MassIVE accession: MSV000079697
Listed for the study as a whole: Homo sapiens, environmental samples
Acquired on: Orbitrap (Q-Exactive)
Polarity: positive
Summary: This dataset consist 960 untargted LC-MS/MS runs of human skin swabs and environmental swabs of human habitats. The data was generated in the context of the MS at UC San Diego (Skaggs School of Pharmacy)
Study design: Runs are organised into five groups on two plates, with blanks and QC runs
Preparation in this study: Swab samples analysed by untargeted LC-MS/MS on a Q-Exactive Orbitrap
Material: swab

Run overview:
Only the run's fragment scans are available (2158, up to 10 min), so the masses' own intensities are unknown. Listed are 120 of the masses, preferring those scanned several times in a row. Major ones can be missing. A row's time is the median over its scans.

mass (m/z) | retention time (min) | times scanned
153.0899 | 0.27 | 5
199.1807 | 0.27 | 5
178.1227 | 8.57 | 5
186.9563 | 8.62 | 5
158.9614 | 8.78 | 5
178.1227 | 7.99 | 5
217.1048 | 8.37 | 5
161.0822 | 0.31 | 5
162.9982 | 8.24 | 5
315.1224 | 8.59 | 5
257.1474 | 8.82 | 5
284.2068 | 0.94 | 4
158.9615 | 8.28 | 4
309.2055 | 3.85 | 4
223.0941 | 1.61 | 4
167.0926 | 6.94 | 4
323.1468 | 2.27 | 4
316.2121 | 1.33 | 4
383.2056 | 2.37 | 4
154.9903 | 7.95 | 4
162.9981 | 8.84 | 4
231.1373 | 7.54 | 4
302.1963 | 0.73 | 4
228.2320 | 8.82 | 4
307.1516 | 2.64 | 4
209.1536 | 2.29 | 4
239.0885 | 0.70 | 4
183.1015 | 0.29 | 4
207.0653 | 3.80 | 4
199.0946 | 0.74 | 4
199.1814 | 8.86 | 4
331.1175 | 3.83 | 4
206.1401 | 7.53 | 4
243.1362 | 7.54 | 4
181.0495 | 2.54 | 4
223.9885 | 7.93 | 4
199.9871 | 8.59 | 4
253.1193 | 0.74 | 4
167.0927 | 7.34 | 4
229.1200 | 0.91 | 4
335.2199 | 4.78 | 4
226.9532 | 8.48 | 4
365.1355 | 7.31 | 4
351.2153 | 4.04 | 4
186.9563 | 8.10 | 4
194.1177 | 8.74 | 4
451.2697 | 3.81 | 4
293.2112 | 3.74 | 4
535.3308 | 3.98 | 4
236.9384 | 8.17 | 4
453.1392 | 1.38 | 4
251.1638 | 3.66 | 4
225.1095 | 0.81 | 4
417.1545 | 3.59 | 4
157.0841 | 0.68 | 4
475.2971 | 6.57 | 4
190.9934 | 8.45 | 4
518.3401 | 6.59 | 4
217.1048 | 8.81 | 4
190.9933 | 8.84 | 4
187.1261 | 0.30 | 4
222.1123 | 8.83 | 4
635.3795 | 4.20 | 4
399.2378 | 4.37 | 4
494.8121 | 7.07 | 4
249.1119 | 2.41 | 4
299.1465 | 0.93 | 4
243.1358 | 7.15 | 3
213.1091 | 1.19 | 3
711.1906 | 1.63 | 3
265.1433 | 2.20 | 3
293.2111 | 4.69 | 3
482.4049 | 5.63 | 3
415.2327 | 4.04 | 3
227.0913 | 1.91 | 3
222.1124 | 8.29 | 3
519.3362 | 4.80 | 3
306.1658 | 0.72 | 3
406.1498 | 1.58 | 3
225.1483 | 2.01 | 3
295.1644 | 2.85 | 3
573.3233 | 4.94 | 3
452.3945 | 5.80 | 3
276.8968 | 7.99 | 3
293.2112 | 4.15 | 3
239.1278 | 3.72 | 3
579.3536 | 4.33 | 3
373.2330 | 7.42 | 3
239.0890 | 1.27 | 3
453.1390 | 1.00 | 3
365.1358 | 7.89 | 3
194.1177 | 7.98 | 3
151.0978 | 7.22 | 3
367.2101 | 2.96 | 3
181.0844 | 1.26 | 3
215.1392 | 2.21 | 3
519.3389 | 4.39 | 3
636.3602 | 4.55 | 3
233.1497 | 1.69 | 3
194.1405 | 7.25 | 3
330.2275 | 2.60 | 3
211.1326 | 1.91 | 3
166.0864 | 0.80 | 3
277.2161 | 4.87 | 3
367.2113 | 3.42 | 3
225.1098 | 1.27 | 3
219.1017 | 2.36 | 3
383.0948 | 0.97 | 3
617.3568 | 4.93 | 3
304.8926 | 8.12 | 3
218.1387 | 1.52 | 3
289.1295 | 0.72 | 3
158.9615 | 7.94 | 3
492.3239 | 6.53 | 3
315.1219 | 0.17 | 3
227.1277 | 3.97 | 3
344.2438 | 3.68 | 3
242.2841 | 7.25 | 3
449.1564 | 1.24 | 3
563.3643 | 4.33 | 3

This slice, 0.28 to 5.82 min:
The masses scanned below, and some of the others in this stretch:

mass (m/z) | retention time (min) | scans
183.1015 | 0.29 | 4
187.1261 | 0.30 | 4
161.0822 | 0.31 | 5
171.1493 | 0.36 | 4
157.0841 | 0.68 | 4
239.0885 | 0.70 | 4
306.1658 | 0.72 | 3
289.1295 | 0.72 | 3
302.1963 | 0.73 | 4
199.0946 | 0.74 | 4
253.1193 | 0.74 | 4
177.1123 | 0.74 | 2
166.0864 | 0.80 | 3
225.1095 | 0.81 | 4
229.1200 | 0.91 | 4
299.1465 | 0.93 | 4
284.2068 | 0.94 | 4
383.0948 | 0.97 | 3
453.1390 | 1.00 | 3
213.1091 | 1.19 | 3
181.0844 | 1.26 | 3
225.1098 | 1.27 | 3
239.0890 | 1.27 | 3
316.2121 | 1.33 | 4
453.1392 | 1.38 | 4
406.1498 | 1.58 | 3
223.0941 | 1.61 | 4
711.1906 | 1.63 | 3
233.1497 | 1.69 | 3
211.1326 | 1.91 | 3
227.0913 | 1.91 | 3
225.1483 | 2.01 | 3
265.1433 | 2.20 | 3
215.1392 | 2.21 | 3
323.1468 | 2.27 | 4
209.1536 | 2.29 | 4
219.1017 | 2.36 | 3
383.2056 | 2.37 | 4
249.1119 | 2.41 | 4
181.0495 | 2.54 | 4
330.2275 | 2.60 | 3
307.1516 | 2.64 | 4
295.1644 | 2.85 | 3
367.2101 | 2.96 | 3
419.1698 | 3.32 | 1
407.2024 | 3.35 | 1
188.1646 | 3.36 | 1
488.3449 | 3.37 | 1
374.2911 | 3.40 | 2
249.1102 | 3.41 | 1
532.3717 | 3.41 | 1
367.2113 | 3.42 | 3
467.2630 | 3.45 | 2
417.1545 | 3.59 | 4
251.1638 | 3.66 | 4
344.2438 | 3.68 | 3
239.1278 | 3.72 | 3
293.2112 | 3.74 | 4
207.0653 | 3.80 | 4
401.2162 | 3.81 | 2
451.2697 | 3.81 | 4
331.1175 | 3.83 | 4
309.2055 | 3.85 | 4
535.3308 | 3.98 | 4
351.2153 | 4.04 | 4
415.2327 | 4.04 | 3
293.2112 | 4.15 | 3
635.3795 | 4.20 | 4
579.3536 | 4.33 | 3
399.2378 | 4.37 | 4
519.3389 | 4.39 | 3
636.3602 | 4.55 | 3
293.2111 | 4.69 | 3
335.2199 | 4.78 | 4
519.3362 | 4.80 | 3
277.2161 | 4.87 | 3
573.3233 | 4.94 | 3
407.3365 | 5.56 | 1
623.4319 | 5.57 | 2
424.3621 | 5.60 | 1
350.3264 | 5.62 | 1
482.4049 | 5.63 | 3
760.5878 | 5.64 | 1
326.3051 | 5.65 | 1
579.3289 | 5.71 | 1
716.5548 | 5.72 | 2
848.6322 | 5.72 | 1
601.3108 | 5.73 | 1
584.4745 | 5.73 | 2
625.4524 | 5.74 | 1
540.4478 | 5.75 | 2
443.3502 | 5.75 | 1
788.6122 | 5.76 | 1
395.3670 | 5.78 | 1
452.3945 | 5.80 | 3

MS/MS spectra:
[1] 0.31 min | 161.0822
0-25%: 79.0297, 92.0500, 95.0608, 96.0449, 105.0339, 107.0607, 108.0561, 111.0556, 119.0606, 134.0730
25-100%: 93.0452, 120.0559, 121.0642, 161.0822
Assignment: The ion is C8H9N4+.
Peaks:
- 79.0297: C4H3N2+
- 92.0500: C6H6N+
- 93.0452: C5H5N2+
- 95.0608: C5H7N2+
- 107.0607: C6H7N2+
- 108.0561: C5H6N3+
- 119.0606: C7H7N2+
- 120.0559: C6H6N3+
- 121.0642: C6H7N3+•
- 161.0822: precursor

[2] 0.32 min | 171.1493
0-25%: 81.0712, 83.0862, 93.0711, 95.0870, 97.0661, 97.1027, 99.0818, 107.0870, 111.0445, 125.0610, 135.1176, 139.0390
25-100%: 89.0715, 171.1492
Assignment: Likely formula C9H18N2O ([M+H]+, ion C9H19N2O+).
Peaks:
- 83.0862: C6H11+
- 89.0715: C3H9N2O+
- 171.1492: precursor
Structure candidates for C9H18N2O [M+H]+, most likely first:
- 3-Cyclohexyl-1,1-dimethylurea, CN(C)C(=O)NC1CCCCC1, p=25%
- 1-Cyclohexyl-3-ethylurea, CCNC(=O)NC1CCCCC1, p=5%
- none of these, p=70%

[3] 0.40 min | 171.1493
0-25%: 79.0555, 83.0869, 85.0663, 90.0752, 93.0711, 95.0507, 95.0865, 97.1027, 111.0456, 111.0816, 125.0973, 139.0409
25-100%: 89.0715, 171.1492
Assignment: Likely formula C9H18N2O ([M+H]+, ion C9H19N2O+).
Peaks:
- 89.0715: C3H9N2O+
- 171.1492: precursor
Structure candidates for C9H18N2O [M+H]+, most likely first:
- 3-Cyclohexyl-1,1-dimethylurea, CN(C)C(=O)NC1CCCCC1, p=25%
- 1-Cyclohexyl-3-ethylurea, CCNC(=O)NC1CCCCC1, p=5%
- none of these, p=70%

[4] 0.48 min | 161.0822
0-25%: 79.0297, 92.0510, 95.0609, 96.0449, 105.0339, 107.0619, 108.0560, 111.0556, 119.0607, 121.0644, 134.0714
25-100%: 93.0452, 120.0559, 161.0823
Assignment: The ion is C8H9N4+.
Peaks:
- 79.0297: C4H3N2+
- 93.0452: C5H5N2+
- 95.0609: C5H7N2+
- 108.0560: C5H6N3+
- 119.0607: C7H7N2+
- 120.0559: C6H6N3+
- 121.0644: C6H7N3+•
- 134.0714: C7H8N3+
- 161.0823: precursor

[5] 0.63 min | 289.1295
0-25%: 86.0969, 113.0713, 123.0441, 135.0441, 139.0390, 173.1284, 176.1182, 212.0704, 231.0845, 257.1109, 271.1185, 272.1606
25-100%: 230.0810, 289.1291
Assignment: The ion is C14H17N4O3+.
Peaks:
- 86.0969: C5H12N+
- 113.0713: C5H9N2O+
- 123.0441: C7H7O2+
- 135.0441: C8H7O2+
- 139.0390: C7H7O3+
- 176.1182: C10H14N3+
- 212.0704: C13H10NO2+
- 230.0810: C13H12NO3+
- 271.1185: C14H15N4O2+
- 289.1291: precursor

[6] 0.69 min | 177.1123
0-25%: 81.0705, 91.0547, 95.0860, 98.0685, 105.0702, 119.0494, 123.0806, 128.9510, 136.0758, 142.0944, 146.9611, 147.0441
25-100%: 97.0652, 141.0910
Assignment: Likely formula C8H16O4 ([M+H]+, ion C8H17O4+).
Peaks:
- 81.0705: C6H9+
- 95.0860: C7H11+
- 97.0652: C6H9O+
- 141.0910: C8H13O2+
Structure candidates for C8H16O4 [M+H]+, most likely first:
- CC(O)C1(O)CCC(O)OC1C (in silico), p=18%
- 2,3-Dihydropyrenophorolic acid, CC(O)CCC(O)CCC(=O)O, p=4%
- none of these, p=78%

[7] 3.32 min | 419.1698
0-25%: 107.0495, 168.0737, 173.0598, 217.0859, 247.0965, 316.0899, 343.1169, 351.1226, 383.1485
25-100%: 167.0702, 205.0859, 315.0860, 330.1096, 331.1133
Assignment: Likely syringaresinol, COc1cc(C2OCC3C(c4cc(OC)c(O)c(OC)c4)OCC23)cc(OC)c1O or a close isomer (C22H26O8, [M+H]+).
Peaks:
- 107.0495: C7H7O+
- 167.0702: C9H11O3+
- 173.0598: C11H9O2+
- 205.0859: C12H13O3+
- 217.0859: C13H13O3+
- 247.0965: C14H15O4+
- 315.0860: C17H15O6+
- 330.1096: C18H18O6+•
- 351.1226: C21H19O5+
- 383.1485: C22H23O6+
Structure candidates for C22H26O8 [M+H]+, most likely first:
- syringaresinol, COc1cc(C2OCC3C(c4cc(OC)c(O)c(OC)c4)OCC23)cc(OC)c1O, p=33%
- none of these, p=67%

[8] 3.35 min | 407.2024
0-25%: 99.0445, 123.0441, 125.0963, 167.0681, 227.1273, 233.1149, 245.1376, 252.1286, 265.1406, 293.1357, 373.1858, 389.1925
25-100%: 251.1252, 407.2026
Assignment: Likely formula C20H32O7 ([M+Na]+, ion C20H32NaO7+).
Peaks:
- 99.0445: C5H7O2+
- 123.0441: C7H7O2+
- 167.0681: C7H12NaO3+
- 227.1273: C12H19O4+
- 233.1149: C12H18NaO3+
- 251.1252: C12H20NaO4+
- 265.1406: C13H22NaO4+
- 293.1357: C14H22NaO5+
- 407.2026: precursor

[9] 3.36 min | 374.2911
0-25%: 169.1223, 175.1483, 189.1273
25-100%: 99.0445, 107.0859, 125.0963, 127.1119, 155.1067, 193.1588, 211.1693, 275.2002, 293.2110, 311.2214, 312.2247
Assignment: Best ion formula, uncertain: C20H40NO5+. This scan alone may not settle the call.
Peaks:
- 99.0445: C5H7O2+
- 107.0859: C8H11+
- 127.1119: C8H15O+
- 155.1067: C9H15O2+
- 169.1223: C10H17O2+
- 175.1483: C13H19+
- 189.1273: C13H17O+
- 193.1588: C13H21O+
- 211.1693: C13H23O2+
- 275.2002: C18H27O2+
- 293.2110: C18H29O3+
- 311.2214: C18H31O4+

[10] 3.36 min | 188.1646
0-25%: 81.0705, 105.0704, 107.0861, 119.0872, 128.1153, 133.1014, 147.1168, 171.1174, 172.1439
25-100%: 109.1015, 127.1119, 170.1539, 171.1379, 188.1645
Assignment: Likely formula C10H21NO2 ([M+H]+, ion C10H22NO2+). Likely class: Organonitrogen compounds.
Peaks:
- 81.0705: C6H9+
- 107.0861: C8H11+
- 109.1015: C8H13+
- 127.1119: C8H15O+
- 170.1539: C10H20NO+
- 171.1379: C10H19O2+
- 188.1645: precursor
Structure candidates for C10H21NO2 [M+H]+, most likely first:
- NAE 8:0, CCCCCCCC(=O)NCCO, p=35%
- 2-aminoethyl octanoate, CCCCCCCC(=O)OCCN (in silico), p=4%
- none of these, p=61%

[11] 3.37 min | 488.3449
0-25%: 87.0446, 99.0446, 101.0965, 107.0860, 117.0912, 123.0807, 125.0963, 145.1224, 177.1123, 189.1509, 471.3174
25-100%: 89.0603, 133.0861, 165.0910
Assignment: Likely formula C22H46O10 ([M+NH4]+, ion C22H50NO10+). Likely class: Organooxygen compounds.
Peaks:
- 87.0446: C4H7O2+
- 89.0603: C4H9O2+
- 99.0446: C5H7O2+
- 101.0965: C6H13O+
- 107.0860: C8H11+
- 117.0912: C6H13O2+
- 133.0861: C6H13O3+
- 145.1224: C8H17O2+
- 165.0910: C10H13O2+
- 177.1123: C8H17O4+
- 471.3174: C22H47O10+
Structure candidates for C22H46O10 [M+NH4]+, most likely first:
- CCCCOCCOCCOCCOCCOCCOCCOCCOCCOCCO, p=38%
- CC(C)COCCOCCOCCOCCOCCOCCOCCOCCOCCO, p=4%
- CCC(C)OCCOCCOCCOCCOCCOCCOCCOCCOCCO, p=3%
- none of these, p=55%

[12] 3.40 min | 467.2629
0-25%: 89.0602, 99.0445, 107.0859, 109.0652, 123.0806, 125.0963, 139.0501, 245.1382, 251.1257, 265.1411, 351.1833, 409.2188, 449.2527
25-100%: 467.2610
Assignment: Best ion formula, uncertain: C23H40NaO8+. This scan alone may not settle the call.
Peaks:
- 89.0602: C4H9O2+
- 99.0445: C5H7O2+
- 107.0859: C8H11+
- 109.0652: C7H9O+
- 245.1382: C12H21O5+
- 251.1257: C12H20NaO4+
- 265.1411: C13H22NaO4+
- 449.2527: C23H38NaO7+
- 467.2610: precursor

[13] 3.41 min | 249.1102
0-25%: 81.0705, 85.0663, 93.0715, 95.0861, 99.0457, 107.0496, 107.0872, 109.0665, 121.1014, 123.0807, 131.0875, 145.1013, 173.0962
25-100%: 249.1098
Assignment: The ion is C12H18NaO4+. This scan alone may not settle the call.

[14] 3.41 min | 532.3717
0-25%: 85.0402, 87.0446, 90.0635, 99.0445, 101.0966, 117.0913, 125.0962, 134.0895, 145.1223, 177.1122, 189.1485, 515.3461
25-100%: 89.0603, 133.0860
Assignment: By mass alone: 145.1223 C8H17O2+, 133.0860 C6H13O3+, 117.0913 C6H13O2+, 101.0966 C6H13O+, 89.0603 C4H9O2+, 87.0446 C4H7O2+, 85.0402 C3H5N2O+. Commonly read as 133.0860 (polyethylene glycol unit), 89.0603 (polyethylene glycol unit), though other structures fit.

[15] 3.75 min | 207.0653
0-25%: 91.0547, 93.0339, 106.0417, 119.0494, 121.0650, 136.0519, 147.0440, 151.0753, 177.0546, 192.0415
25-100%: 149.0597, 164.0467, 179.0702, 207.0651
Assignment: The ion is C11H11O4+.
Peaks:
- 91.0547: C7H7+
- 93.0339: C6H5O+
- 106.0417: C7H6O+•
- 119.0494: C8H7O+
- 121.0650: C8H9O+
- 136.0519: C8H8O2+•
- 147.0440: C9H7O2+
- 149.0597: C9H9O2+
- 151.0753: C9H11O2+
- 164.0467: C9H8O3+•
- 177.0546: C10H9O3+
- 179.0702: C10H11O3+
- 192.0415: C10H8O4+•
- 207.0651: precursor
Structure candidates, most likely first:
- 4-(hydroxymethyl)-5,7-dimethoxy-3H-2-benzofuran-1-one, COc1cc(OC)c2c(c1CO)COC2=O as [M+H-H2O]+, p=7%
- 5,7-dimethoxy-1-benzofuran-2-carbaldehyde, COc1cc(OC)c2oc(C=O)cc2c1 as [M+H]+, p=4%
- none of these, p=89%

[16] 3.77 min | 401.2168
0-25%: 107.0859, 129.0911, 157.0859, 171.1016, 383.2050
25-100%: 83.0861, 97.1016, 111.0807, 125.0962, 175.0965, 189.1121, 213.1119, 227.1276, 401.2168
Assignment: Best ion formula, uncertain: C20H33O8+.
Peaks:
- 83.0861: C6H11+
- 97.1016: C7H13+
- 107.0859: C8H11+
- 111.0807: C7H11O+
- 129.0911: C7H13O2+
- 157.0859: C8H13O3+
- 171.1016: C9H15O3+
- 175.0965: C8H15O4+
- 189.1121: C9H17O4+
- 213.1119: C11H17O4+
- 227.1276: C12H19O4+
- 401.2168: precursor

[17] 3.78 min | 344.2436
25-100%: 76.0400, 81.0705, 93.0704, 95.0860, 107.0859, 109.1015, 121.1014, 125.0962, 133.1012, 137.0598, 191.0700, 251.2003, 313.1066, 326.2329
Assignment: The ion is C18H34NO5+. This ion alone may not settle the call.
Peaks:
- 76.0400: C2H6NO2+
- 81.0705: C6H9+
- 93.0704: C7H9+
- 95.0860: C7H11+
- 107.0859: C8H11+
- 109.1015: C8H13+
- 121.1014: C9H13+
- 133.1012: C10H13+
- 137.0598: C8H9O2+
- 251.2003: C16H27O2+
- 326.2329: C18H32NO4+

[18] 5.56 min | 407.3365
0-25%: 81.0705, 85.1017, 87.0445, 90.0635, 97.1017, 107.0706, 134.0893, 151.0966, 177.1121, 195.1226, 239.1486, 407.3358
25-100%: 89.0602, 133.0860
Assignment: C22H46O6, [M+H]+: Laureth-5 or an isomer (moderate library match). CCCCCCCCCCCCOCCOCCOCCOCCOCCO Chain, branch and double-bond positions are not determined. Compound class: Organic oxygen compounds > Organooxygen compounds.
Peaks:
- 85.1017: C6H13+
- 87.0445: C4H7O2+
- 97.1017: C7H13+
- 151.0966: C6H15O4+
- 195.1226: C8H19O5+
- 239.1486: C10H23O6+
- 407.3358: precursor

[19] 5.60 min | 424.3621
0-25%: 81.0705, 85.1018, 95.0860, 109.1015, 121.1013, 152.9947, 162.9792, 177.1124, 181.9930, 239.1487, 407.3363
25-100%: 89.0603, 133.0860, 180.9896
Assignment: Appears at about the same time as scan 18, and the two masses fit one molecule, C22H46O6, as [M+H]+ there and [M+NH4]+ here. [M+NH4]+ of C22H46O6; a weak lead is Laureth-5, CCCCCCCCCCCCOCCOCCOCCOCCOCCO or something close to it. Likely class: Organooxygen compounds.
Peaks:
- 81.0705: C6H9+
- 85.1018: C6H13+
- 95.0860: C7H11+
- 109.1015: C8H13+
- 121.1013: C9H13+
- 239.1487: C10H23O6+
- 407.3363: C22H47O6+

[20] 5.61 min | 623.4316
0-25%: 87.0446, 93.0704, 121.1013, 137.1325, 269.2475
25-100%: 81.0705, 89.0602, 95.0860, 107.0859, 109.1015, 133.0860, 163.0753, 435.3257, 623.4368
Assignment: Best ion formula, uncertain: C39H59O6+. This scan alone may not settle the call.
Peaks:
- 81.0705: C6H9+
- 87.0446: C4H7O2+
- 93.0704: C7H9+
- 95.0860: C7H11+
- 107.0859: C8H11+
- 109.1015: C8H13+
- 121.1013: C9H13+
- 137.1325: C10H17+
- 163.0753: C10H11O2+
- 269.2475: C17H33O2+
- 435.3257: C30H43O2+
- 623.4368: precursor

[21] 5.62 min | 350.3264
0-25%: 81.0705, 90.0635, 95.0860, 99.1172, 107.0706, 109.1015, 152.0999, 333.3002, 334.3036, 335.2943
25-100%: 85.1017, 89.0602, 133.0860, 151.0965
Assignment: [M+NH4]+ of C19H40O4; a weak lead is 2-[2-(2-tridecoxyethoxy)ethoxy]ethanol, CCCCCCCCCCCCCOCCOCCOCCO or something close to it. Likely class: Organooxygen compounds.
Peaks:
- 85.1017: C6H13+
- 95.0860: C7H11+
- 107.0706: C4H11O3+
- 151.0965: C6H15O4+
- 333.3002: C19H41O4+

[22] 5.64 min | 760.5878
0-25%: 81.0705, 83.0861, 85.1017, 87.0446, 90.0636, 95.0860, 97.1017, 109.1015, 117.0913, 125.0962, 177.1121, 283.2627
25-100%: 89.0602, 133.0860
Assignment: By mass alone: 133.0860 C6H13O3+, 117.0913 C6H13O2+, 97.1017 C7H13+, 95.0860 C7H11+, 89.0602 C4H9O2+, 87.0446 C4H7O2+, 85.1017 C6H13+, 83.0861 C6H11+. Commonly read as 133.0860 (polyethylene glycol unit), 89.0602 (polyethylene glycol unit), though other structures fit.

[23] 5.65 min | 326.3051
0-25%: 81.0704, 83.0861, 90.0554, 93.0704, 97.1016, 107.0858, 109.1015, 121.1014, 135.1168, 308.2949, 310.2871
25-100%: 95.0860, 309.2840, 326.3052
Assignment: The ion is C20H40NO2+.
Peaks:
- 81.0704: C6H9+
- 83.0861: C6H11+
- 90.0554: C3H8NO2+
- 93.0704: C7H9+
- 95.0860: C7H11+
- 97.1016: C7H13+
- 107.0858: C8H11+
- 109.1015: C8H13+
- 121.1014: C9H13+
- 135.1168: C10H15+
- 308.2949: C20H38NO+
- 326.3052: precursor

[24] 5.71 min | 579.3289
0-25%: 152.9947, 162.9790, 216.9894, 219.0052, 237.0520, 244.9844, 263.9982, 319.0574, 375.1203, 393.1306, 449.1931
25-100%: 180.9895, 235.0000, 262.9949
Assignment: Likely formula C28H51O10P ([M+H]+, ion C28H52O10P+).
Peaks:
- 152.9947: C3H6O5P+
- 162.9790: C4H4O5P+
- 180.9895: C4H6O6P+
- 216.9894: C7H6O6P+
- 219.0052: C7H8O6P+
- 235.0000: C7H8O7P+
- 237.0520: C8H14O6P+
- 244.9844: C8H6O7P+
- 262.9949: C8H8O8P+
- 393.1306: C16H26O9P+
- 449.1931: C20H34O9P+
Structure candidates for C28H51O10P [M+H]+, most likely first:
- CCCCOC(=O)CC(C(=O)OCCCC)P(=O)(OCCCC)C(CC(=O)OCCCC)C(=O)OCCCC (in silico), p=18%
- none of these, p=82%

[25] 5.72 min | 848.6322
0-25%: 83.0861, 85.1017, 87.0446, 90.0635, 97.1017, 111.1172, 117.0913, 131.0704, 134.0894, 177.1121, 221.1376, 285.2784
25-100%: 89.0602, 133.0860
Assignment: Likely formula C42H86O15 ([M+NH4]+, ion C42H90NO15+). Likely class: Organooxygen compounds.
Peaks:
- 83.0861: C6H11+
- 85.1017: C6H13+
- 87.0446: C4H7O2+
- 89.0602: C4H9O2+
- 97.1017: C7H13+
- 117.0913: C6H13O2+
- 131.0704: C6H11O3+
- 133.0860: C6H13O3+
- 177.1121: C8H17O4+
- 285.2784: C18H37O2+
Structure candidates for C42H86O15 [M+NH4]+, most likely first:
- CCCCCCCCCCCCCCOCCOCCOCCOCCOCCOCCOCCOCCOCCOCCOCCOCCOCCOCCO, p=47%
- none of these, p=53%

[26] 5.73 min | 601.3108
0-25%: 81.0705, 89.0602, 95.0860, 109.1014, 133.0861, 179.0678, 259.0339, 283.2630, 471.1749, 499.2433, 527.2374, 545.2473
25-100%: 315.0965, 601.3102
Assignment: Appears at about the same time as scan 24, and the two masses fit one molecule, C28H51O10P, as [M+H]+ there and [M+Na]+ here. That would make the ion C28H51NaO10P+.
Peaks:
- 81.0705: C6H9+
- 89.0602: C4H9O2+
- 95.0860: C7H11+
- 109.1014: C8H13+
- 133.0861: C6H13O3+
- 179.0678: C8H12NaO3+
- 259.0339: C8H13NaO6P+
- 283.2630: C18H35O2+
- 315.0965: C12H21NaO6P+
- 471.1749: C20H33NaO9P+
- 499.2433: C23H41NaO8P+
- 527.2374: C24H41NaO9P+
- 601.3102: precursor

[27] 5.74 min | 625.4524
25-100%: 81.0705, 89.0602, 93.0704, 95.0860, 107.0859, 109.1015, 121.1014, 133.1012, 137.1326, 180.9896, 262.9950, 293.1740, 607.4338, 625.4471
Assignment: Best ion formula, uncertain: C32H65O11+. This ion alone may not settle the call.
Peaks:
- 81.0705: C6H9+
- 89.0602: C4H9O2+
- 93.0704: C7H9+
- 95.0860: C7H11+
- 107.0859: C8H11+
- 109.1015: C8H13+
- 121.1014: C9H13+
- 133.1012: C10H13+
- 137.1326: C10H17+
- 625.4471: precursor

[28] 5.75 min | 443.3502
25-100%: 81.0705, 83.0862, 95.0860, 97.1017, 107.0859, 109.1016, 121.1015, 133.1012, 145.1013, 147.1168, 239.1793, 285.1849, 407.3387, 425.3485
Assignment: By mass alone: 147.1168 C11H15+, 145.1013 C11H13+, 133.1012 C10H13+, 121.1015 C9H13+, 109.1016 C8H13+, 107.0859 C8H11+, 97.1017 C7H13+, 95.0860 C7H11+, 83.0862 C6H11+, 81.0705 C6H9+.

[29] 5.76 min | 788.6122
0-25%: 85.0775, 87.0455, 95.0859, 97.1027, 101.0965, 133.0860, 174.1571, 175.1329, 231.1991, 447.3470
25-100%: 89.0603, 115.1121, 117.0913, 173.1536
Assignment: By mass alone: 173.1536 C10H21O2+, 133.0860 C6H13O3+, 117.0913 C6H13O2+, 115.1121 C7H15O+, 101.0965 C6H13O+, 95.0859 C7H11+, 89.0603 C4H9O2+. Commonly read as 133.0860 (polyethylene glycol unit), 89.0603 (polyethylene glycol unit), though other structures fit.

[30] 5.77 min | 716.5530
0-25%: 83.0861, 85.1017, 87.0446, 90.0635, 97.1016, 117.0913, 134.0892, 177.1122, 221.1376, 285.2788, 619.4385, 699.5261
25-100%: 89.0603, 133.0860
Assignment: [M+NH4]+ of C36H74O12; a weak lead is CCCCCCCCCCCCCCOCCOCCOCCOCCOCCOCCOCCOCCOCCOCCOCCO or something close to it. Likely class: Organooxygen compounds.
Peaks:
- 83.0861: C6H11+
- 85.1017: C6H13+
- 87.0446: C4H7O2+
- 89.0603: C4H9O2+
- 97.1016: C7H13+
- 117.0913: C6H13O2+
- 133.0860: C6H13O3+
- 177.1122: C8H17O4+
- 285.2788: C18H37O2+

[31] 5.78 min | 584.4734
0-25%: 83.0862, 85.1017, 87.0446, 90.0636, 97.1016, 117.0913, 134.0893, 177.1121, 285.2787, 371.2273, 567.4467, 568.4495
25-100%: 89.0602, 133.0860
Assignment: [M+NH4]+ of C30H62O9; a weak lead is CCCCCCCCCCCCCCOCCOCCOCCOCCOCCOCCOCCOCCO or something close to it. Likely class: Organooxygen compounds.
Peaks:
- 85.1017: C6H13+
- 87.0446: C4H7O2+
- 89.0602: C4H9O2+
- 97.1016: C7H13+
- 117.0913: C6H13O2+
- 133.0860: C6H13O3+
- 177.1121: C8H17O4+
- 285.2787: C18H37O2+
- 371.2273: C16H35O9+
- 567.4467: C30H63O9+

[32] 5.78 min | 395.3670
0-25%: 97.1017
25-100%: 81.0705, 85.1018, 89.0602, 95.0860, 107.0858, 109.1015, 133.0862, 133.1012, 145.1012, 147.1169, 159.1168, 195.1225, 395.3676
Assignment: Likely formula C29H50O2 ([M+H-2H2O]+, ion C29H47+). Likely class: Steroids and steroid derivatives.
Peaks:
- 81.0705: C6H9+
- 85.1018: C6H13+
- 95.0860: C7H11+
- 97.1017: C7H13+
- 107.0858: C8H11+
- 109.1015: C8H13+
- 133.1012: C10H13+
- 145.1012: C11H13+
- 147.1169: C11H15+
- 159.1168: C12H15+
- 395.3676: precursor

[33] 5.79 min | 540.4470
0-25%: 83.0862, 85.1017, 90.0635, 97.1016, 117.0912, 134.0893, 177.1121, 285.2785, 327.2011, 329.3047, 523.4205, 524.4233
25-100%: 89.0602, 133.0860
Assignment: [M+NH4]+ of C28H58O8; a weak lead is CCCCCCCCCCCCCCOCCOCCOCCOCCOCCOCCOCCO or something close to it. Likely class: Organooxygen compounds.
Peaks:
- 83.0862: C6H11+
- 85.1017: C6H13+
- 97.1016: C7H13+
- 117.0912: C6H13O2+
- 285.2785: C18H37O2+
- 327.2011: C14H31O8+
- 523.4205: C28H59O8+

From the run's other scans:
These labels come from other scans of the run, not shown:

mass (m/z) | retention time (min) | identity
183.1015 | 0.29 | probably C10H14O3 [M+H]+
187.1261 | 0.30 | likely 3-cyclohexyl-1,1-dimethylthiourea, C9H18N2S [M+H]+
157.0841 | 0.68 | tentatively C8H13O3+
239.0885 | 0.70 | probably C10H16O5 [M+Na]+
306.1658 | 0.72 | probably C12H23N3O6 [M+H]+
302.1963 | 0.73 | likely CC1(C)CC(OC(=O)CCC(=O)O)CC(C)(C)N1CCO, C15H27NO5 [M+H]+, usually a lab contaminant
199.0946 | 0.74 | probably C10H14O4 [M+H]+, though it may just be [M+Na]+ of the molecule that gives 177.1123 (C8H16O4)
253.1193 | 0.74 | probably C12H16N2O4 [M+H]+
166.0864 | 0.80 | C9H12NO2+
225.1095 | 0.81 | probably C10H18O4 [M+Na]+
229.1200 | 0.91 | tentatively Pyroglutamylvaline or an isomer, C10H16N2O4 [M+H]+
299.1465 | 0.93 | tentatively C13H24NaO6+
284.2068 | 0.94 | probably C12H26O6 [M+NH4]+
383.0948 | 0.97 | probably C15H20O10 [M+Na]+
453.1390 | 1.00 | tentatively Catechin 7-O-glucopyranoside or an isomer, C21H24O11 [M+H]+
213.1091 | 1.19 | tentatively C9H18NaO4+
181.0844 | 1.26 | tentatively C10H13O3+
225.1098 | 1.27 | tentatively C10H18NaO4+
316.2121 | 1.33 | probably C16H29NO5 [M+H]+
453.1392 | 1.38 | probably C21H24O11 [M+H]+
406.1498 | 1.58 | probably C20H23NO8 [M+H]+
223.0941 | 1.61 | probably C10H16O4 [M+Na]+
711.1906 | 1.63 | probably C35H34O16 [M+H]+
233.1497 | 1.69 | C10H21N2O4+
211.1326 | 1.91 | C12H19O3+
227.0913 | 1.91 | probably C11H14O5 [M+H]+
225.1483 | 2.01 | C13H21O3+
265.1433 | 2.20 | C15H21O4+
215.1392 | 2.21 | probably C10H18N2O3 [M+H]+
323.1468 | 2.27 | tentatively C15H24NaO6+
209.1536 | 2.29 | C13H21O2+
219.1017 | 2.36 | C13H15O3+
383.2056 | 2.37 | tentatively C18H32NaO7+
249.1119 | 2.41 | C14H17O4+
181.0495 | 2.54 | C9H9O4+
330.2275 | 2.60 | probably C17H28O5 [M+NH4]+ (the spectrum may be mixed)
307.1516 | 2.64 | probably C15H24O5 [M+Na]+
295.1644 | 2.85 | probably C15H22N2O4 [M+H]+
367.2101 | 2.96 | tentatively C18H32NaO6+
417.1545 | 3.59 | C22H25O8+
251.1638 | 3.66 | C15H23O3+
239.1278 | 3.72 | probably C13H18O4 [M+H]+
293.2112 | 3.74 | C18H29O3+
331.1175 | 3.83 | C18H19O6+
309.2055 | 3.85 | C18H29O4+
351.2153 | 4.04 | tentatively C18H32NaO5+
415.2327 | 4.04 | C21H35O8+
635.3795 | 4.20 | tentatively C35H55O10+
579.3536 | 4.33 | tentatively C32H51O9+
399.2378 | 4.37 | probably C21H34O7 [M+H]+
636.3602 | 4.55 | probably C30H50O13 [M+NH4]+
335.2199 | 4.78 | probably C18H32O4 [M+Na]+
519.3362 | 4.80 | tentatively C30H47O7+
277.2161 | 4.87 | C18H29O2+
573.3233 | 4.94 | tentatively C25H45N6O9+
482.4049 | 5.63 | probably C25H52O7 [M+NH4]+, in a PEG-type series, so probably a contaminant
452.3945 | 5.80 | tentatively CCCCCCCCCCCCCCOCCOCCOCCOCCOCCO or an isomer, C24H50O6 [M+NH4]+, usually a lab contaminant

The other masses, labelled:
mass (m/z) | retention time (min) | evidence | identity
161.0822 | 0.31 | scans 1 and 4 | C8H9N4+
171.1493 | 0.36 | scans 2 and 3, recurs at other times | probably C9H18N2O [M+H]+ (perhaps background, or a peak's tail)
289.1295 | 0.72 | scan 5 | C14H17N4O3+
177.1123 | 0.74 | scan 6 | probably C8H16O4 [M+H]+
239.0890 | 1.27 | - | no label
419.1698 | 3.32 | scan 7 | likely syringaresinol or an isomer, C22H26O8 [M+H]+
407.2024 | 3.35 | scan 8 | probably C20H32O7 [M+Na]+
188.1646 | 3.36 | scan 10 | probably C10H21NO2 [M+H]+
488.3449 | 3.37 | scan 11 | probably C22H46O10 [M+NH4]+
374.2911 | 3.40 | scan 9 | tentatively C20H40NO5+
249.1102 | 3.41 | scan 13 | probably C12H18NaO4+
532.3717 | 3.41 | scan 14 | no label
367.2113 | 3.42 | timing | probably [M+H-H2O]+ of the molecule that gives 407.2024 (C20H32O7)
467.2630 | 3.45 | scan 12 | tentatively C23H40NaO8+
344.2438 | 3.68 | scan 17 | probably C18H34NO5+
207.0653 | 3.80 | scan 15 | C11H11O4+
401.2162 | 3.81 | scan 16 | tentatively C20H33O8+
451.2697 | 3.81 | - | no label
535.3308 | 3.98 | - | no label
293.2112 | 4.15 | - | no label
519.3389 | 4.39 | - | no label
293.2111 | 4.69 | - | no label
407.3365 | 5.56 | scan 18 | tentatively Laureth-5 or an isomer, C22H46O6 [M+H]+, usually a lab contaminant
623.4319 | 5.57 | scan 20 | tentatively C39H59O6+
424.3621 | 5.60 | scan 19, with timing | probably [M+NH4]+ of the molecule that gives 407.3365 (tentatively Laureth-5 or an isomer), usually a lab contaminant
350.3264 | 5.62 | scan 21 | tentatively 2-[2-(2-tridecoxyethoxy)ethoxy]ethanol or an isomer, C19H40O4 [M+NH4]+, usually a lab contaminant
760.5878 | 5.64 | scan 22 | no label
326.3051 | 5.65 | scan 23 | C20H40NO2+
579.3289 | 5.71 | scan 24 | probably C28H51O10P [M+H]+
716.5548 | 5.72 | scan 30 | tentatively CCCCCCCCCCCCCCOCCOCCOCCOCCOCCOCCOCCOCCOCCOCCOCCO or an isomer, C36H74O12 [M+NH4]+, usually a lab contaminant
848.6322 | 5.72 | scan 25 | probably C42H86O15 [M+NH4]+, in a PEG-type series, so probably a contaminant
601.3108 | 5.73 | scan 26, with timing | probably [M+Na]+ of the molecule that gives 579.3289 (C28H51O10P)
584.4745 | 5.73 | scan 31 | tentatively CCCCCCCCCCCCCCOCCOCCOCCOCCOCCOCCOCCOCCO or an isomer, C30H62O9 [M+NH4]+, usually a lab contaminant
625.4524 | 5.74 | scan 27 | tentatively C32H65O11+
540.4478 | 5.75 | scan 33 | tentatively CCCCCCCCCCCCCCOCCOCCOCCOCCOCCOCCOCCO or an isomer, C28H58O8 [M+NH4]+, usually a lab contaminant
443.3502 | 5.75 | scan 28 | no label
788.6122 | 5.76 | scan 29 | no label
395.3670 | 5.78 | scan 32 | probably C29H50O2 [M+H-2H2O]+

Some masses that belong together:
- At 3.35 min, 2 masses probably come from one molecule, C20H32O7: 407.2024 [M+Na]+ and 367.2113 [M+H-H2O]+.
- At 5.56 min, 2 masses probably come from one molecule, tentatively Laureth-5 or an isomer (C22H46O6), usually a lab contaminant: 407.3365 [M+H]+ and 424.3621 [M+NH4]+.
- At 5.71 min, 2 masses probably come from one molecule, C28H51O10P: 579.3289 [M+H]+ and 601.3108 [M+Na]+.